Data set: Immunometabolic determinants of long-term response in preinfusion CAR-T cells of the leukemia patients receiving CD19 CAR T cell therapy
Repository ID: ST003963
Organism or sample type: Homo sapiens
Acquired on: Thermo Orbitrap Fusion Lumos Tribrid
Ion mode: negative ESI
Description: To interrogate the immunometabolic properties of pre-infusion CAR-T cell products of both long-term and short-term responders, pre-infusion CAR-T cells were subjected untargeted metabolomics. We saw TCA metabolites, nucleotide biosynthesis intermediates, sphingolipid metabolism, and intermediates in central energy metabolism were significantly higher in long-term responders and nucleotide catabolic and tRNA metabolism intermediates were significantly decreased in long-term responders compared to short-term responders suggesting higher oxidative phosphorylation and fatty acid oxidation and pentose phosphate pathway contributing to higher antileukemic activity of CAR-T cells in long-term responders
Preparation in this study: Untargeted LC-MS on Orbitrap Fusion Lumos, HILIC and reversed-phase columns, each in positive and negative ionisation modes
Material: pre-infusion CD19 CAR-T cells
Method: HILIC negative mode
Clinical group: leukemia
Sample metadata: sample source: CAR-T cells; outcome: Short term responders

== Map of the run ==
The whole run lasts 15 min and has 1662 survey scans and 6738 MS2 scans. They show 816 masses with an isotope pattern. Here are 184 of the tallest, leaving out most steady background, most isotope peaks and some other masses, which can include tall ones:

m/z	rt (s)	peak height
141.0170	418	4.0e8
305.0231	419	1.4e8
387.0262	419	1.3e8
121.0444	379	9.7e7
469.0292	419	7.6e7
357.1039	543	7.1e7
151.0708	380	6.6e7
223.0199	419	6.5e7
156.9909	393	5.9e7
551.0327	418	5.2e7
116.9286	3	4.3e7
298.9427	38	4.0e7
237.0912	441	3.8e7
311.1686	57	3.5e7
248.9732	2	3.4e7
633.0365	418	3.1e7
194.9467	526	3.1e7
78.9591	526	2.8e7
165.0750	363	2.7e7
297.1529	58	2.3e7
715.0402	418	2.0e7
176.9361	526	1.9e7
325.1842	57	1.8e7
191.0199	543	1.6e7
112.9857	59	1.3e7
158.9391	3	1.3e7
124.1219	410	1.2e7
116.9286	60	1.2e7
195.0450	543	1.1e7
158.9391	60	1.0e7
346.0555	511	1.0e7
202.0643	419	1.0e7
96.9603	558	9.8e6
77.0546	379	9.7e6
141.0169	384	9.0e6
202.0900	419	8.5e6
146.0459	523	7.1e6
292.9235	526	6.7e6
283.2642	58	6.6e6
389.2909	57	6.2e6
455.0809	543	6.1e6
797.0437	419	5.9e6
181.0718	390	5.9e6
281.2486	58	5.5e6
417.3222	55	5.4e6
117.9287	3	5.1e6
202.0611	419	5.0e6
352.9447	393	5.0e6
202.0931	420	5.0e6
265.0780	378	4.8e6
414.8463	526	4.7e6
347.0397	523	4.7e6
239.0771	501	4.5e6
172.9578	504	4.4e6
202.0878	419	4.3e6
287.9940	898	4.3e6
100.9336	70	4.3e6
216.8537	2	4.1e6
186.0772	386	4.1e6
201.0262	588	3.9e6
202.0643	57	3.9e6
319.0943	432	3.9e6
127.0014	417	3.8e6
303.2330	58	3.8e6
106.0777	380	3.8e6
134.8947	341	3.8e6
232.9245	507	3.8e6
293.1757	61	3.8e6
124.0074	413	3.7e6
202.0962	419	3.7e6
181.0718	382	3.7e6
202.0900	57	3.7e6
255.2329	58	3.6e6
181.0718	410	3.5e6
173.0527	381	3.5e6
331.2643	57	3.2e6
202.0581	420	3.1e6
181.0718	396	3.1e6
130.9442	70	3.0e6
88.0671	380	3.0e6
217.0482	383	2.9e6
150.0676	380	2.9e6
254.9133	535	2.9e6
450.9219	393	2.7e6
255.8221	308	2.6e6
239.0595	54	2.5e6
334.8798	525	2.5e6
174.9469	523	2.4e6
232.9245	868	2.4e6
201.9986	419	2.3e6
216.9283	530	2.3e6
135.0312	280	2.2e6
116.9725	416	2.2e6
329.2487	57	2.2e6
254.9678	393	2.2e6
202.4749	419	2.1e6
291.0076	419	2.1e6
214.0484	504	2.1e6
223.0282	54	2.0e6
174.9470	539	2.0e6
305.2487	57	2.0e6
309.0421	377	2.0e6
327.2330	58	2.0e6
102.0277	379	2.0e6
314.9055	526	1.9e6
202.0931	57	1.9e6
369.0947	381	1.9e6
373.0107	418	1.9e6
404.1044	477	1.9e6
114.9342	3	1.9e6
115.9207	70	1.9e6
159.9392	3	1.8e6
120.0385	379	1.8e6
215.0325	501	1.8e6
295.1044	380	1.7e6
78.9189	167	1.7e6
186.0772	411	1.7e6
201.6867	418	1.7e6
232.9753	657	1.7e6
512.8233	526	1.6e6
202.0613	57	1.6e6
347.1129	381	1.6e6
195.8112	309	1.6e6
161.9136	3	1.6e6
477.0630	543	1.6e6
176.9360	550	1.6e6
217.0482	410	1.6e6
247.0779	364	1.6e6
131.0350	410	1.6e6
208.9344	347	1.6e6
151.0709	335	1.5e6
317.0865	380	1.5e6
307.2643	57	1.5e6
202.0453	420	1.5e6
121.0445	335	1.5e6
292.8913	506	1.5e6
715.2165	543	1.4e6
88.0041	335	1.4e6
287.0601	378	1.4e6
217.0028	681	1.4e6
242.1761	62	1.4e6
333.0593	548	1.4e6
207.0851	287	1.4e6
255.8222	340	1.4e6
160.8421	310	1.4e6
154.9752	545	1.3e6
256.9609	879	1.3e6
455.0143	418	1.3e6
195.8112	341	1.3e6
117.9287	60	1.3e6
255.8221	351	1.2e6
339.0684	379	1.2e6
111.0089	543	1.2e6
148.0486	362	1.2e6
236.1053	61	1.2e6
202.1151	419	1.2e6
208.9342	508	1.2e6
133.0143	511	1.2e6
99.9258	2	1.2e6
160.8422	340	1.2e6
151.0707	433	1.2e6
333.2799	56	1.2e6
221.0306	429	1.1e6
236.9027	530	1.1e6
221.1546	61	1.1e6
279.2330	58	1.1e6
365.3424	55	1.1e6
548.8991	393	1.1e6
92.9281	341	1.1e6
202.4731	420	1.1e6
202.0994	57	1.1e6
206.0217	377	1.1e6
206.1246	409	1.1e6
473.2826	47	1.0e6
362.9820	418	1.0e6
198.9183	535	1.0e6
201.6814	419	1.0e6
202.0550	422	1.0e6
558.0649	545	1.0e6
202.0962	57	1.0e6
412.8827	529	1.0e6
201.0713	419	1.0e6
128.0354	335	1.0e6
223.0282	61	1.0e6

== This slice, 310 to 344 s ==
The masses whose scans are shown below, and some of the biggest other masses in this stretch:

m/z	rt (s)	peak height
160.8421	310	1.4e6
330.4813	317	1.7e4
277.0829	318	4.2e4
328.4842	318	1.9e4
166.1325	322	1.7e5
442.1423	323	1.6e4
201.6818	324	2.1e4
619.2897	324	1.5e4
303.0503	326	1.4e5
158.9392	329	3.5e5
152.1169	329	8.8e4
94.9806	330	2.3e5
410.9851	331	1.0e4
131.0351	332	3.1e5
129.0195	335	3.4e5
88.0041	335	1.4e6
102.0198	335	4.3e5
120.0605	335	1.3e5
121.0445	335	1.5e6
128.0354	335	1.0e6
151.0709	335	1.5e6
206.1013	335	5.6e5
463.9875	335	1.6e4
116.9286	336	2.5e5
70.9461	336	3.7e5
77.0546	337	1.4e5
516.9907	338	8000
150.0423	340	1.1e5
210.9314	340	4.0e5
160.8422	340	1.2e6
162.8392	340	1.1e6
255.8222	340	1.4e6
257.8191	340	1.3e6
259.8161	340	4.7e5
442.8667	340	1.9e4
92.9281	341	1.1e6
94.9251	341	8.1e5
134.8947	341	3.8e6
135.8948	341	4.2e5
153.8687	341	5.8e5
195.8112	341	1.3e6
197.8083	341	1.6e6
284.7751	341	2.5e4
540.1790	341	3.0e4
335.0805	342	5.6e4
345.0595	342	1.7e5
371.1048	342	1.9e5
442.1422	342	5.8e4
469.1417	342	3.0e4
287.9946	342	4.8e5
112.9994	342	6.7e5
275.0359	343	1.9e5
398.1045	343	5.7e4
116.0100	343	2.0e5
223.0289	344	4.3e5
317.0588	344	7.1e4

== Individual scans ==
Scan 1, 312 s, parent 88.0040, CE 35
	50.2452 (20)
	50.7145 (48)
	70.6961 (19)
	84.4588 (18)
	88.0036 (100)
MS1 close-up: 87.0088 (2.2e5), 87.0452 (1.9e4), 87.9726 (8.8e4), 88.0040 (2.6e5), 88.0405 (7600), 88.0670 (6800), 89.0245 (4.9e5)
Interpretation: Tentative composition C2H2NO3-. A better scan would help confirm this. Much of the strong signal is not assigned to this ion.

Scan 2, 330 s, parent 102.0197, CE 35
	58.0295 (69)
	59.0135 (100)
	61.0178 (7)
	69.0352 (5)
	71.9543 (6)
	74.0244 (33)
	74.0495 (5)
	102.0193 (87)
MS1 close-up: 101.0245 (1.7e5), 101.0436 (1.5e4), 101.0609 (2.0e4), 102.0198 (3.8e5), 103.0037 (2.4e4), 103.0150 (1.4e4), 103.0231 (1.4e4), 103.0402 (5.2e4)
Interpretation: Ion C3H4NO3-, likely [M-H]- of C3H5NO3; structure open. Estimated probability 0.96.
Fragment ions: 58.0295 C2H4NO- loss of CO2; 59.0135 C2H3O2- loss of HNCO; 74.0244 C2H4NO2- loss of CO; 102.0193 precursor
Structure candidates for C3H5NO3 [M-H]-, most likely first: N-formyl-N-hydroxyacetamide, CC(=O)N(O)C=O, p=0.15; N-formylglycine, O=CNCC(=O)O, p=0.09; 3-hydroxy-2-oxopropanamide, NC(=O)C(=O)CO (in silico), p=0.03; none of these, p=0.73

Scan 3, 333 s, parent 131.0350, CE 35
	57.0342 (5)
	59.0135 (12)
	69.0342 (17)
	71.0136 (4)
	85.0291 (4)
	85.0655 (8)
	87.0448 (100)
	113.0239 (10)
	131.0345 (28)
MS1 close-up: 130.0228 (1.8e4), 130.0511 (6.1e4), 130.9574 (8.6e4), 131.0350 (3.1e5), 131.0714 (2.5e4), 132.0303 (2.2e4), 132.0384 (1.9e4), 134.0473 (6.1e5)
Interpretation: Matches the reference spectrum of Glutaric acid. Formula C5H8O4, ion [M-H]-, structure O=C(O)CCCC(=O)O.
Fragment ions: 59.0135 C2H3O2- acetate or sugar cross-ring ion; 69.0342 C4H5O- loss of CH2O3; 71.0136 C3H3O2- loss of C2H4O2; 87.0448 C4H7O2- loss of CO2; 113.0239 C5H5O3- loss of H2O; 131.0345 precursor

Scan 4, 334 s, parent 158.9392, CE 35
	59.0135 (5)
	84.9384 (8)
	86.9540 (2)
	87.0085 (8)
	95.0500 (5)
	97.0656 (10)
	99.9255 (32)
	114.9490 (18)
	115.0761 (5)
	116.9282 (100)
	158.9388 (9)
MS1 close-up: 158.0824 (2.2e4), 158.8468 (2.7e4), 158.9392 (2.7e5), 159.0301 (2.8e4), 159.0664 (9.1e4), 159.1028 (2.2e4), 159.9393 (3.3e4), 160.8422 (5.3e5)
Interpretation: Likely inorganic or metal-containing ion. Estimated probability 0.80.

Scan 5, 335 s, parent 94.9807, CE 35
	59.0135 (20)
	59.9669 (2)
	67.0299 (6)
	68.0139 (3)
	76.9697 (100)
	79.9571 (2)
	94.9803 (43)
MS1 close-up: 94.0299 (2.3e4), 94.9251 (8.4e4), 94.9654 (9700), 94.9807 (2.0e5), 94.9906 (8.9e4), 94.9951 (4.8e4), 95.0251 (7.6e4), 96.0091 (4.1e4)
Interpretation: Likely inorganic or metal-containing ion. Estimated probability 0.80. The spectrum may be mixed.

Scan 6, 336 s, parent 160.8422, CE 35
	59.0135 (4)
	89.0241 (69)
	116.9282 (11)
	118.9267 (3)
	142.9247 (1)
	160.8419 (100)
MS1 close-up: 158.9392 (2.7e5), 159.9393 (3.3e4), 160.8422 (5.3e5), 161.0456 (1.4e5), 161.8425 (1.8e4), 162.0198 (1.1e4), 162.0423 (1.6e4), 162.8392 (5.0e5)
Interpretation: Unassigned.

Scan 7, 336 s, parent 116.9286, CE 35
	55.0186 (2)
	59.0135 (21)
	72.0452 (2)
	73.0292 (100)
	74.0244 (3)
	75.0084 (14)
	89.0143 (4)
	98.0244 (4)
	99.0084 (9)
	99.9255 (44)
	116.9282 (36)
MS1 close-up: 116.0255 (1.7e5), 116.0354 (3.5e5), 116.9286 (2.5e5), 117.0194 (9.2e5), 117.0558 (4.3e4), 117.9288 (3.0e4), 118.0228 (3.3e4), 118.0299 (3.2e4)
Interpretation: Likely inorganic or metal-containing ion. A better scan would help confirm this. Estimated probability 0.78. The spectrum may be mixed.

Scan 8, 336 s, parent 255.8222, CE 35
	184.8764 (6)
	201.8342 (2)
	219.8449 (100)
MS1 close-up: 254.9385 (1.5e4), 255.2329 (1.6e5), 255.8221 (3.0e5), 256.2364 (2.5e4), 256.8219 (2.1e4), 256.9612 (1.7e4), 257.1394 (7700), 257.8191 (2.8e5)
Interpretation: Likely inorganic or metal-containing ion. Estimated probability 0.80.

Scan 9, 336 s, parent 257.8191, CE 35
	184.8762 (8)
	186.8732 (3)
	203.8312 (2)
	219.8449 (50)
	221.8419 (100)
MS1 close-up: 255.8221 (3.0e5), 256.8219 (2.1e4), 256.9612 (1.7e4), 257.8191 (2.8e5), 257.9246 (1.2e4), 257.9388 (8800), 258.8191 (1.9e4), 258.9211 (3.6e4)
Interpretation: Likely inorganic or metal-containing ion. Estimated probability 0.80.

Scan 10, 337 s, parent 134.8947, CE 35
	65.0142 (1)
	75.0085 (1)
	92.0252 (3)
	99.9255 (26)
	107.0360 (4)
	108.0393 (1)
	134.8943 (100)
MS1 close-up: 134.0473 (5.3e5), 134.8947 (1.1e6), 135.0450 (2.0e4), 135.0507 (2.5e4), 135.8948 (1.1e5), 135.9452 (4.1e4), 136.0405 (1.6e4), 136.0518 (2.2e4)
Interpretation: No confident match or formula.

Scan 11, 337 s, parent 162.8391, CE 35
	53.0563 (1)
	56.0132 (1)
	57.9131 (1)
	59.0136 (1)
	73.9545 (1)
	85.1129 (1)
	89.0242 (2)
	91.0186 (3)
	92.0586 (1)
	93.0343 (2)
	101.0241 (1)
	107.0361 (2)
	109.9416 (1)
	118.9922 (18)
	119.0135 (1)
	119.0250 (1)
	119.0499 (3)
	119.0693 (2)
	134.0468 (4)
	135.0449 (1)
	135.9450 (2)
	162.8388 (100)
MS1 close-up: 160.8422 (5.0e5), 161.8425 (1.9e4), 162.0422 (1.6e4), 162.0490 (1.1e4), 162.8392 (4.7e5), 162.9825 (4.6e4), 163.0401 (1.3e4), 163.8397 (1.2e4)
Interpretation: Not annotated.

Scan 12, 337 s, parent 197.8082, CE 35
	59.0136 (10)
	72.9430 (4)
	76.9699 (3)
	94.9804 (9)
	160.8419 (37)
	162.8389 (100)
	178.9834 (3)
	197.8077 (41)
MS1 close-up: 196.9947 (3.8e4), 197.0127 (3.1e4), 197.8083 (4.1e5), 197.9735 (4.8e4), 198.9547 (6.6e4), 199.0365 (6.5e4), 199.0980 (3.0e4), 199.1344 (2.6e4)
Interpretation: Likely inorganic or metal-containing ion. Estimated probability 0.80.

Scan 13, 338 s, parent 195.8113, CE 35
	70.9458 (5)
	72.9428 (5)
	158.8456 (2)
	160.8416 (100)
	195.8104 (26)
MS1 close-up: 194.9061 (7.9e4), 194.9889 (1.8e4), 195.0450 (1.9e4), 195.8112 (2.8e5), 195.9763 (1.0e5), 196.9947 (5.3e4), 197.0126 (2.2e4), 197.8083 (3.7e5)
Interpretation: Likely inorganic or metal-containing ion. Estimated probability 0.80.

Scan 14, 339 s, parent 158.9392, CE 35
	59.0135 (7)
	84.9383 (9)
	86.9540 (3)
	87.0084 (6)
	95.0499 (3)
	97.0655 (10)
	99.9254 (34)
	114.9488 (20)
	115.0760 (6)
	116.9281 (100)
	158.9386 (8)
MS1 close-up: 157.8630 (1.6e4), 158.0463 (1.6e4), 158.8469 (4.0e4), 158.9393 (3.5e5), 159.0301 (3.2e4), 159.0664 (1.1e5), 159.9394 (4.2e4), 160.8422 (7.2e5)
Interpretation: Likely inorganic or metal-containing ion. Estimated probability 0.80.

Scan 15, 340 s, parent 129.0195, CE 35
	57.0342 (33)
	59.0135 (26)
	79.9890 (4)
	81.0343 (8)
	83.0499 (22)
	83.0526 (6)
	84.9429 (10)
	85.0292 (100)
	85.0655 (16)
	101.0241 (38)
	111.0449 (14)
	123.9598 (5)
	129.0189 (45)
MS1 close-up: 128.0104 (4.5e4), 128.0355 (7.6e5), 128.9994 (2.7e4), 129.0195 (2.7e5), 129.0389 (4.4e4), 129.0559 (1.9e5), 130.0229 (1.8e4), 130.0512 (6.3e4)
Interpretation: Tentatively Acetylpyruvic acid, CC(=O)CC(=O)C(=O)O (C5H6O4, [M-H]-). Estimated probability 0.52. The spectrum may be mixed.
Fragment ions: 57.0342 C3H5O- loss of C2O3; 59.0135 C2H3O2- loss of C3H2O2; 85.0292 C4H5O2- loss of CO2; 101.0241 C4H5O3- loss of CO; 129.0189 precursor
Structure candidates for C5H6O4 [M-H]-, most likely first: Acetylpyruvic acid, CC(=O)CC(=O)C(=O)O, p=0.52; 2,5-dioxopentanoic acid, O=CCCC(=O)C(=O)O, p=0.06; 2-methyl-3,4-dioxobutanoic acid, CC(C(=O)O)C(=O)C=O, p=0.04; none of these, p=0.38

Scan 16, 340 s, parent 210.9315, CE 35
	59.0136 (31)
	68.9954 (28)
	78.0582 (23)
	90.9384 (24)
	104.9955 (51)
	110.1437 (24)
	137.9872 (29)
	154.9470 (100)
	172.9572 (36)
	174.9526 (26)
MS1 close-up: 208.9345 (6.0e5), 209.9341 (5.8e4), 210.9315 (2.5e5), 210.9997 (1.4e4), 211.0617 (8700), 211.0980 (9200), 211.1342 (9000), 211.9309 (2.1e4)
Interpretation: Likely inorganic or metal-containing ion. A better scan would help confirm this. Estimated probability 0.78.

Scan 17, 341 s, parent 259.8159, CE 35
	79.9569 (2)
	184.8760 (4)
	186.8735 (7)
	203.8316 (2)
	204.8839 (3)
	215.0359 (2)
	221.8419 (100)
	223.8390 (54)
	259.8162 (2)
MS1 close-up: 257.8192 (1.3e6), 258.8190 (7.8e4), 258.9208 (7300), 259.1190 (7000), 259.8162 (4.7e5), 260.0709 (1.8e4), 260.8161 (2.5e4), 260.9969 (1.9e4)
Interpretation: Likely inorganic or metal-containing ion. Estimated probability 0.80.

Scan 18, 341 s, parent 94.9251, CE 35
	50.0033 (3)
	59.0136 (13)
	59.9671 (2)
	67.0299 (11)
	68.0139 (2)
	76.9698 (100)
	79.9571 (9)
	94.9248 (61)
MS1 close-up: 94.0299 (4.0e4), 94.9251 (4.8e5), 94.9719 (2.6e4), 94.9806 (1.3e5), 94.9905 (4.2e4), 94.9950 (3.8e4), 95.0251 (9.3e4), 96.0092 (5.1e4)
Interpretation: Likely inorganic or metal-containing ion. Estimated probability 0.80.

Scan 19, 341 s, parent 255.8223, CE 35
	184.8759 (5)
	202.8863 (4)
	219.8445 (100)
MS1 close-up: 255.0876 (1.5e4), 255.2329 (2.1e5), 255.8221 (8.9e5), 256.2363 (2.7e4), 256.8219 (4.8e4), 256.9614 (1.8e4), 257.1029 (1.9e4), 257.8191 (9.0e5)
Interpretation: Likely inorganic or metal-containing ion. Estimated probability 0.80.

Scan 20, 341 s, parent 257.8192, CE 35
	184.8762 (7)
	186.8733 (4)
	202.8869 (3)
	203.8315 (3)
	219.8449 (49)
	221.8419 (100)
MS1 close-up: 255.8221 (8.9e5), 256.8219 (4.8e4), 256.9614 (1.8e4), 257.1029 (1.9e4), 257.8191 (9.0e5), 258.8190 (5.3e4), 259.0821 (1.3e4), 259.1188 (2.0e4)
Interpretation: Likely inorganic or metal-containing ion. Estimated probability 0.80.

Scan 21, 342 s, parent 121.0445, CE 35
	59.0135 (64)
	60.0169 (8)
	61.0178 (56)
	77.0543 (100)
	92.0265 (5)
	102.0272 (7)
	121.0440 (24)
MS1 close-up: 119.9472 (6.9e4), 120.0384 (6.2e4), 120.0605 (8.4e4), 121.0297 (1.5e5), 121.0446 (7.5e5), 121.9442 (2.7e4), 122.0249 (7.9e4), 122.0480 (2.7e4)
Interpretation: Neutral losses: CO2 to 77.0543.

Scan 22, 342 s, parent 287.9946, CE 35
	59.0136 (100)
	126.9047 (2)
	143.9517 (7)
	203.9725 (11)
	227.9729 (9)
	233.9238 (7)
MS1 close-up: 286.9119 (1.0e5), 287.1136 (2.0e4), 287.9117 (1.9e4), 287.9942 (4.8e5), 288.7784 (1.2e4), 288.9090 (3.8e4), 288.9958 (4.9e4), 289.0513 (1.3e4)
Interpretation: Candidate ion formulas, none certain: C8H8N3O5P2-, score 0.78. The first would be C8H9N3O5P2 as [M-H]-. Assuming C8H8N3O5P2-: assigned ions: 227.9729 C6H4N3O3P2-, 203.9725 C4H4N3O3P2-, 59.0136 C2H3O2-.

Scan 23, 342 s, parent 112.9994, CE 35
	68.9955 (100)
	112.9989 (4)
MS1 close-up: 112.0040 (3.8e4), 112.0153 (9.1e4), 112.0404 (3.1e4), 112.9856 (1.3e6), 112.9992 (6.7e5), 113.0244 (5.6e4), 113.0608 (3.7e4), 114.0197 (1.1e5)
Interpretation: Ion formula C3HN2O3-; adduct and structure open. Much of the strong signal is not assigned to this ion. The spectrum may be mixed.

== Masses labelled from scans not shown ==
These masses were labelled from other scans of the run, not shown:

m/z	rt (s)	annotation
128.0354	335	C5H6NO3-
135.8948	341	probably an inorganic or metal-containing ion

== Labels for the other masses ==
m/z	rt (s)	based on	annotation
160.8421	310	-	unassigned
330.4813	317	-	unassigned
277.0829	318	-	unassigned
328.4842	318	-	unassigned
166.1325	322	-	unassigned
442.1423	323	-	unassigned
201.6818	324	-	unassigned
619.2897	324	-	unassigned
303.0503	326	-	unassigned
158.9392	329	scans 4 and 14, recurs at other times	probably an inorganic or metal-containing ion (perhaps background, or a peak's tail)
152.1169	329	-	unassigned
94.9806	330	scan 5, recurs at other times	probably an inorganic or metal-containing ion (perhaps background, or a peak's tail)
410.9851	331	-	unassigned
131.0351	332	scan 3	putatively Glutaric acid, C5H8O4 [M-H]-
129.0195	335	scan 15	tentatively Acetylpyruvic acid, C5H6O4 [M-H]- (the spectrum may be mixed)
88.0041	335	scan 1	tentatively C2H2NO3- (the spectrum may be mixed)
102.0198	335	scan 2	probably C3H5NO3 [M-H]-
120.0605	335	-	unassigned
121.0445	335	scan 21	unassigned
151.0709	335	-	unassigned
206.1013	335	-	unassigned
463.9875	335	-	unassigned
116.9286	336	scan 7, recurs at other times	probably an inorganic or metal-containing ion (perhaps background, or a peak's tail)
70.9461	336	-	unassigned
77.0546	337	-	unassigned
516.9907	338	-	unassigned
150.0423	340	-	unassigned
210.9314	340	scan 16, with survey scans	probably an isotope peak of 208.9344
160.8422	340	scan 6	unassigned
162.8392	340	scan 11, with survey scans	probably an isotope peak of 160.8422
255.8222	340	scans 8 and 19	probably an inorganic or metal-containing ion
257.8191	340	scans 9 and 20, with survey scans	probably an isotope peak of 255.8222
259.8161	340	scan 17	probably an inorganic or metal-containing ion
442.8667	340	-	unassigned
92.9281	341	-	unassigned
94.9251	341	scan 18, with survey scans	probably an isotope peak of 92.9281
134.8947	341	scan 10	unassigned
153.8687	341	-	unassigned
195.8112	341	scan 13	probably an inorganic or metal-containing ion
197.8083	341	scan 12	probably an inorganic or metal-containing ion
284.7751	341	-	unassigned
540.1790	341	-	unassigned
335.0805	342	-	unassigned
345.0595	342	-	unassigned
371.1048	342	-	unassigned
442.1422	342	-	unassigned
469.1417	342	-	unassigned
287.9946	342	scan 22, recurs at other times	unassigned (perhaps background, or a peak's tail)
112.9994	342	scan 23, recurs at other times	probably C3HN2O3- (the spectrum may be mixed) (perhaps background, or a peak's tail)
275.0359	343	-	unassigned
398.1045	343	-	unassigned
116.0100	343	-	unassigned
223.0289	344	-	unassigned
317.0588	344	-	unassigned